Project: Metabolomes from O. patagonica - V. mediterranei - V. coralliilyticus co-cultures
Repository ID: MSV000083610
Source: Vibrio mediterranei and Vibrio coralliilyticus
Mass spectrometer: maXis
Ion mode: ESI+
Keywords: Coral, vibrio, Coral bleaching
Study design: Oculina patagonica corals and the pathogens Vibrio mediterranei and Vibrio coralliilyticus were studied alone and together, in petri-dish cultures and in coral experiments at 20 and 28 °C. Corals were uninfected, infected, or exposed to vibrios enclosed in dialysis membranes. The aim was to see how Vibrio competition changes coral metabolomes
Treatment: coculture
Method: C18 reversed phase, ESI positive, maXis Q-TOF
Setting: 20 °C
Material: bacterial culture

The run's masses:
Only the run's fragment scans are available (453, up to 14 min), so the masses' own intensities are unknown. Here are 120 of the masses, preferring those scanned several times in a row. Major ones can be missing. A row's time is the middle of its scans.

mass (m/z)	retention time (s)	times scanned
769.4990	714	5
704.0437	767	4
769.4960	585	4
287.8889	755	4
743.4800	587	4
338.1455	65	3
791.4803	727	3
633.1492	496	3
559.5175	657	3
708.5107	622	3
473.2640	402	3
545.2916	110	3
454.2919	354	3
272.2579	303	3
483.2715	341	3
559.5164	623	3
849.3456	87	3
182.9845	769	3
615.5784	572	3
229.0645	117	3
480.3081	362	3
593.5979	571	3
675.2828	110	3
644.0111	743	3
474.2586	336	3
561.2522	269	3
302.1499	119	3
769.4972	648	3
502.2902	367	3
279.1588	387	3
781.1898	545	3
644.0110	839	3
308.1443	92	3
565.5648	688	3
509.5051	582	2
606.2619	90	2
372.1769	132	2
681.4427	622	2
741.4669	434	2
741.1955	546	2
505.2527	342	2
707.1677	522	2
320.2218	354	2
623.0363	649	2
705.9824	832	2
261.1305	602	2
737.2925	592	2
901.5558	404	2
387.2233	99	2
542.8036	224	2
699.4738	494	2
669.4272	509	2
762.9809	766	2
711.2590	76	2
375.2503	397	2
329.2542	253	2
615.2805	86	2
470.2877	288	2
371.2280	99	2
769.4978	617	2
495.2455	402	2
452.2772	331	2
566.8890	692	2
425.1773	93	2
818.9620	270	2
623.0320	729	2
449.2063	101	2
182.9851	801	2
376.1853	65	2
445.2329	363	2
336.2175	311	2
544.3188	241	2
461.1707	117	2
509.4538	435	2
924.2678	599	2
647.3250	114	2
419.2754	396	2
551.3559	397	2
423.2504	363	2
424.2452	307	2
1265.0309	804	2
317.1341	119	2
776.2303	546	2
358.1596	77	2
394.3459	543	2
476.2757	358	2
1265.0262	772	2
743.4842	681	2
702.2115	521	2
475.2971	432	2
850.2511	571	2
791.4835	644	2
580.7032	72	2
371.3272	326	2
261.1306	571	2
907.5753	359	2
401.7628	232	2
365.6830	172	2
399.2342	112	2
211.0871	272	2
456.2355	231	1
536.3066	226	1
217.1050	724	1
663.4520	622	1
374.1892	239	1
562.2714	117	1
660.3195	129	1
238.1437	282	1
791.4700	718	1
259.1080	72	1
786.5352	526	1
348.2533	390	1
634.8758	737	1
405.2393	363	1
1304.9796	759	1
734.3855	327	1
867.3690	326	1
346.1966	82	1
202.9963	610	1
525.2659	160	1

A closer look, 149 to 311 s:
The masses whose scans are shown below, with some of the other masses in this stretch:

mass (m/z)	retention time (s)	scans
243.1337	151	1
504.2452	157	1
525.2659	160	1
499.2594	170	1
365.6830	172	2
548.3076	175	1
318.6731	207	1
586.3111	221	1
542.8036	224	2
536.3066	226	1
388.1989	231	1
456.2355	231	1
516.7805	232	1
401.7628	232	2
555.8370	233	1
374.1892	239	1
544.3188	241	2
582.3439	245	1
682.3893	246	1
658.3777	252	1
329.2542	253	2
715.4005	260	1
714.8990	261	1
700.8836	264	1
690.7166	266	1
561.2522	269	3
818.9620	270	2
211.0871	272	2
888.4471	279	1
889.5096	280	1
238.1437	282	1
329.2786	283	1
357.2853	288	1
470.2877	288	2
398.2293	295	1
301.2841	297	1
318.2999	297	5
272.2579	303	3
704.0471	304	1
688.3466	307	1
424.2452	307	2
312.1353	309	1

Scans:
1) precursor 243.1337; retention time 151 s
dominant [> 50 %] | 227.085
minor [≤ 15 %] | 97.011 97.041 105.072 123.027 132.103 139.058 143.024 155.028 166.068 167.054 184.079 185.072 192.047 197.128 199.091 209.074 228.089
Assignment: Tentative composition C11H19N2O4+. This spectrum alone may not be enough to confirm it. Some main peaks are unassigned, so the spectrum may be mixed.

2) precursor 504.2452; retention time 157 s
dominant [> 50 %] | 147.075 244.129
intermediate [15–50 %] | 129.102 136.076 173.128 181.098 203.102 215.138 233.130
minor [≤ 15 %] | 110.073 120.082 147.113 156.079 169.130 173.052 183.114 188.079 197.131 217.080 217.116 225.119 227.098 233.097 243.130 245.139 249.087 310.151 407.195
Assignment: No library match. No confident formula. Fragments with one fitting formula: 147.075 C5H11N2O3+, 120.082 C8H10N+.

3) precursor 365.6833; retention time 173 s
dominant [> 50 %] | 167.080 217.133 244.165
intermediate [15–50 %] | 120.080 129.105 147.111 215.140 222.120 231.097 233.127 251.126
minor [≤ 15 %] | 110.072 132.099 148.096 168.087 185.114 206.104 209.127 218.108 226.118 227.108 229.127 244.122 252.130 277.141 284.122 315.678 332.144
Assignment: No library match. No confident formula. Fragments with one fitting formula: 148.096 C6H14NO3+.

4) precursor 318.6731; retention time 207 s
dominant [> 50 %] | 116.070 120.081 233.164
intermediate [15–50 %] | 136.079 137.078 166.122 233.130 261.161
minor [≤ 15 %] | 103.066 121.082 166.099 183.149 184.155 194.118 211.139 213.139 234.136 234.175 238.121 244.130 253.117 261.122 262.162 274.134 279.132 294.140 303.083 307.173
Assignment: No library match. No confident formula. Fragments with one fitting formula: 116.070 C5H10NO2+.

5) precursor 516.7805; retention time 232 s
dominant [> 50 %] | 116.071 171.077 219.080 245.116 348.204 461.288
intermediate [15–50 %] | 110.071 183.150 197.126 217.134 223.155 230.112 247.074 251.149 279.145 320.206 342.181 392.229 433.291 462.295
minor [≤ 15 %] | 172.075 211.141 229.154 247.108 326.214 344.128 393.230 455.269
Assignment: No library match. No confident formula. Fragments with one fitting formula: 116.071 C5H10NO2+.

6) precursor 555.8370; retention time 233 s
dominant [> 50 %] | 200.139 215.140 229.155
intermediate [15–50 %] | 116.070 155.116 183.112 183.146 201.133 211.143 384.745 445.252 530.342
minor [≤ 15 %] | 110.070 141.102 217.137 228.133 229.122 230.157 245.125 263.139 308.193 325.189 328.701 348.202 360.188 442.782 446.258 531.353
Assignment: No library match. No confident formula. Fragments with one fitting formula: 116.070 C5H10NO2+.

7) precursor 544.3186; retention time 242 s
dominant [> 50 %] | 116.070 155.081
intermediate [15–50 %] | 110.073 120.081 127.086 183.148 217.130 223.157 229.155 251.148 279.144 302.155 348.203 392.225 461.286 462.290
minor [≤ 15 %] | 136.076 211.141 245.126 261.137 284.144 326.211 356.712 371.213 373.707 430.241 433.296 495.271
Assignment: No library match. No confident formula. Fragments with one fitting formula: 120.081 C8H10N+, 116.070 C5H10NO2+. Commonly read as 120.081 (phenylalanine immonium), though other structures fit.

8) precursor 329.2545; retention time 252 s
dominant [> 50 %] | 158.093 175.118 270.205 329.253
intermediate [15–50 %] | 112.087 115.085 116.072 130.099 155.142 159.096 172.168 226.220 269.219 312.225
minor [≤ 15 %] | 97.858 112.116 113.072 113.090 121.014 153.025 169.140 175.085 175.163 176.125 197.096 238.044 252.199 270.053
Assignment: Level 3: C16H32N4O3 | [M+H]+ | C10:0 N-Acyl Arginine or isomer | CCCCCCCCCC(=O)NC(CCCN=C(N)N)C(=O)O.
Assigned peaks:
- 112.087: C5H10N3+
- 113.072: C5H9N2O+
- 115.085: C5H11N2O+
- 116.072: C5H10NO2+
- 158.093: C6H12N3O2+
- 175.118: C6H15N4O2+
- 329.253: C16H33N4O3+ (precursor)

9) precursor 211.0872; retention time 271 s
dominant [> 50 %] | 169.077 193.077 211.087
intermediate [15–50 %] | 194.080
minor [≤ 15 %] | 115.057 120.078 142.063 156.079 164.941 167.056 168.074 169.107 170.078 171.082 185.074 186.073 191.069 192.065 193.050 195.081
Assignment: Likely 1-acetyl beta carboline, CC(=O)c1nccc2c1[nH]c1ccccc12 (C13H10N2O, [M+H]+). Likely class: Harmala alkaloids. This scan alone may not settle the call.
Assigned peaks:
- 169.077: C11H9N2+
- 193.077: C13H9N2+
- 211.087: C13H11N2O+ (precursor)
Chance of each structure for C13H10N2O [M+H]+:
- 1-acetyl beta carboline, CC(=O)c1nccc2c1[nH]c1ccccc12 0.88
- none of these 0.12

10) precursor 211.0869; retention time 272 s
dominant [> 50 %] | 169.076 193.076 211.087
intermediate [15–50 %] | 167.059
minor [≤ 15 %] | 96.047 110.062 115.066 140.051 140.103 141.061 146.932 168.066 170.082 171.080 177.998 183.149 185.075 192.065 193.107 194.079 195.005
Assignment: Tentatively 1-acetyl beta carboline, CC(=O)c1nccc2c1[nH]c1ccccc12 (C13H10N2O, [M+H]+). This scan alone may not settle the call.
Assigned peaks:
- 169.076: C11H9N2+
- 193.076: C13H9N2+
- 211.087: C13H11N2O+ (precursor)
Chance of each structure for C13H10N2O [M+H]+:
- 1-acetyl beta carboline, CC(=O)c1nccc2c1[nH]c1ccccc12 0.68
- 1-(3H-benzo[e]benzimidazol-2-yl)ethanone, CC(=O)c1nc2c(ccc3ccccc32)[nH]1 0.04
- none of these 0.28

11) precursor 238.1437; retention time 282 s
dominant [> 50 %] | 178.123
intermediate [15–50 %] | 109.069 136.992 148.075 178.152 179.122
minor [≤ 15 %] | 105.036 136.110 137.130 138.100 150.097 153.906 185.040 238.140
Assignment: Tentative composition C13H20NO3+.

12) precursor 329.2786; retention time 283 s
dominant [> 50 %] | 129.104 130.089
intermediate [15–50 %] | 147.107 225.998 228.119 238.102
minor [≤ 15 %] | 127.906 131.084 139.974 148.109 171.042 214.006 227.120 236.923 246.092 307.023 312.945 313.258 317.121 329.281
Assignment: Tentative composition C18H37N2O3+. Some main peaks are unassigned, so the spectrum may be mixed.

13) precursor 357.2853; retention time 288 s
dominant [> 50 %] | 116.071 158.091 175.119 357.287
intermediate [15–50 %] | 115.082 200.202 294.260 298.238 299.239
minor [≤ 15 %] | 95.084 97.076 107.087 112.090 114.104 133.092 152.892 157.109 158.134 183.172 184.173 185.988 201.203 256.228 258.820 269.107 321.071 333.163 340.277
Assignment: [M+H]+ of C18H36N4O3; a weak lead is Arg-C12:0, CCCCCCCCCCCC(=O)NC(CCCNC(=N)N)C(=O)O or something close to it. Likely class: Carboxylic acids and derivatives.
Assigned peaks:
- 97.076: C5H9N2+
- 116.071: C5H10NO2+
- 157.109: C6H13N4O+
- 175.119: C6H15N4O2+
- 200.202: C12H26NO+
- 256.228: C15H30NO2+
- 298.238: C17H32NO3+
- 357.287: C18H37N4O3+ (precursor)

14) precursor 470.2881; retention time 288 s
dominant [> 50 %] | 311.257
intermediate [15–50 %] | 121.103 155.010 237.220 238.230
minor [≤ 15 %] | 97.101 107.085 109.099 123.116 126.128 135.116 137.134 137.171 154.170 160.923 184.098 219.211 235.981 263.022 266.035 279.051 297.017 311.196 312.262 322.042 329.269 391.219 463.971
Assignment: A weak lead: LPA 18:1;O, C21H41O8P, [M+NH4]+.
Assigned peaks:
- 97.101: C7H13+
- 107.085: C8H11+
- 123.116: C9H15+
- 135.116: C10H15+
- 155.010: C3H8O5P+
- 184.098: C9H14NO3+
- 219.211: C16H27+
- 237.220: C16H29O+
- 311.196: C14H32O5P+
- 311.257: C19H35O3+
- 329.269: C19H37O4+

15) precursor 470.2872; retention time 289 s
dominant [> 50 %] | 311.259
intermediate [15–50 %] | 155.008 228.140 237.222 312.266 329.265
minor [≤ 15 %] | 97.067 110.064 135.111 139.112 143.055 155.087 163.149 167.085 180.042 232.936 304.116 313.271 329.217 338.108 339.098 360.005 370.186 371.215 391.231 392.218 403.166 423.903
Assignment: Tentative composition C21H45NO8P+.
Assigned peaks:
- 139.112: C9H15O+
- 163.149: C12H19+
- 180.042: C5H11NO4P+
- 228.140: C15H18NO+
- 237.222: C16H29O+
- 304.116: C9H23NO8P+
- 311.259: C19H35O3+
- 392.218: C18H35NO6P+

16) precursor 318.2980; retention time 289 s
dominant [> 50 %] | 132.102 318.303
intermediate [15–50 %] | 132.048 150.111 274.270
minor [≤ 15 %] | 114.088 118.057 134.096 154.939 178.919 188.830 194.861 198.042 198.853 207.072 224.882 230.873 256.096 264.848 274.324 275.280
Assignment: Composition C18H40NO3+; not identified further. This scan alone may not settle the call.

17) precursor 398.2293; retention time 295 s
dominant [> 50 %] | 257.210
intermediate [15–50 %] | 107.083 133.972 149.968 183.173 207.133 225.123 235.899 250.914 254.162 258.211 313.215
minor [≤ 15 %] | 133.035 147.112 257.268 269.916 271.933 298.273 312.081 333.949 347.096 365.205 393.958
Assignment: LPE 12:0, C17H36NO7P, [M+H]+; lysophosphatidylethanolamine by its class-specific fragments.
Assigned peaks:
- 257.210: C15H29O3+
- 313.215: C14H34O5P+

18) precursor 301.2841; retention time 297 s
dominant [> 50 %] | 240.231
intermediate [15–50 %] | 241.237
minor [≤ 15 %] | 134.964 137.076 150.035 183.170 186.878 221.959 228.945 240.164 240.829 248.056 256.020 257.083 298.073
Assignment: Composition C17H37N2O2+; not identified further. This scan alone may not settle the call.

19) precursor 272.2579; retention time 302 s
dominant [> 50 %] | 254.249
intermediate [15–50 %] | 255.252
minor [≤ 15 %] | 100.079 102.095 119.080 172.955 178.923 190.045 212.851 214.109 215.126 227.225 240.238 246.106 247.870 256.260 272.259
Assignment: Composition C16H34NO2+; not identified further. This scan alone may not settle the call.
Assigned peaks:
- 254.249: C16H32NO+
- 272.259: C16H34NO2+ (precursor)

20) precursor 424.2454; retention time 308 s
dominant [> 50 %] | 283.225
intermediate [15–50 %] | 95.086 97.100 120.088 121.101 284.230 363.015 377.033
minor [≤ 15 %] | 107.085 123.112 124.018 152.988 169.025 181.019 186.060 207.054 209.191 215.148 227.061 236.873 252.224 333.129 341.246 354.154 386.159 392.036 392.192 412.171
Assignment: [M+H]+ of LPE 14:1, C19H38NO7P (rule-based lipid annotation). Double-bond position and branching are not determined.
Assigned peaks:
- 95.086: C7H11+
- 97.100: C7H13+
- 107.085: C8H11+
- 121.101: C9H13+
- 169.025: C4H10O5P+
- 209.191: C14H25O+
- 283.225: C17H31O3+
- 341.246: C16H38O5P+

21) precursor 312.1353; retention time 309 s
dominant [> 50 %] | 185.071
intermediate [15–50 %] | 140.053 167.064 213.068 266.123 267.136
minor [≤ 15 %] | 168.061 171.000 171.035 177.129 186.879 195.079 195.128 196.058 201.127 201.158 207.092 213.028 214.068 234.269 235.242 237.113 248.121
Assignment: Tentative composition C17H18N3O3+. This spectrum alone may not be enough to confirm it.
Assigned peaks:
- 185.071: C11H9N2O+
- 201.127: C14H17O+
- 207.092: C14H11N2+

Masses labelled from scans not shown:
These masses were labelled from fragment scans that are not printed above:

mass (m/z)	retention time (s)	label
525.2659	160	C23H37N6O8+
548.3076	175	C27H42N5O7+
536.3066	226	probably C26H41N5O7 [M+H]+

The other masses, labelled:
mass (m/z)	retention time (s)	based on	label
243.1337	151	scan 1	tentatively C11H19N2O4+ (the spectrum may be mixed)
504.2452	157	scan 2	unlabelled
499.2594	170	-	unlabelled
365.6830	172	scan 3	unlabelled
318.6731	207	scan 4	unlabelled
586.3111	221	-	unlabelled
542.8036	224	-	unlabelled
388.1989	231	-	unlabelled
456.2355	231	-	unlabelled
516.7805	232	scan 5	unlabelled
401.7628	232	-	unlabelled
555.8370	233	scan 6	unlabelled
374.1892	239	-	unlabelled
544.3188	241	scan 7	unlabelled
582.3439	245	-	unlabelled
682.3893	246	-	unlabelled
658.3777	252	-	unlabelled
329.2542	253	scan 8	tentatively C10:0 N-Acyl Arginine or an isomer, C16H32N4O3 [M+H]+
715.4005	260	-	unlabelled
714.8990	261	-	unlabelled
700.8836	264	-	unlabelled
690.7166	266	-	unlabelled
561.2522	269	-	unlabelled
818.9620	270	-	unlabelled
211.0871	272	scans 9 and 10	likely 1-acetyl beta carboline, C13H10N2O [M+H]+
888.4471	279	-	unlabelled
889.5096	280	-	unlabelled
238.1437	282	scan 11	tentatively C13H20NO3+
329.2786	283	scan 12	tentatively C18H37N2O3+ (the spectrum may be mixed)
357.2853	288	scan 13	tentatively Arg-C12:0 or an isomer, C18H36N4O3 [M+H]+
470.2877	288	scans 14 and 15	tentatively LPA 18:1;O, C21H41O8P [M+NH4]+
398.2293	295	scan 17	LPE 12:0, C17H36NO7P [M+H]+
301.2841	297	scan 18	probably C17H37N2O2+
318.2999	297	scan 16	probably C18H40NO3+
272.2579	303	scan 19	probably C16H34NO2+
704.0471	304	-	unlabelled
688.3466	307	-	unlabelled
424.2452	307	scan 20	LPE 14:1, C19H38NO7P [M+H]+
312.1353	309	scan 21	tentatively C17H18N3O3+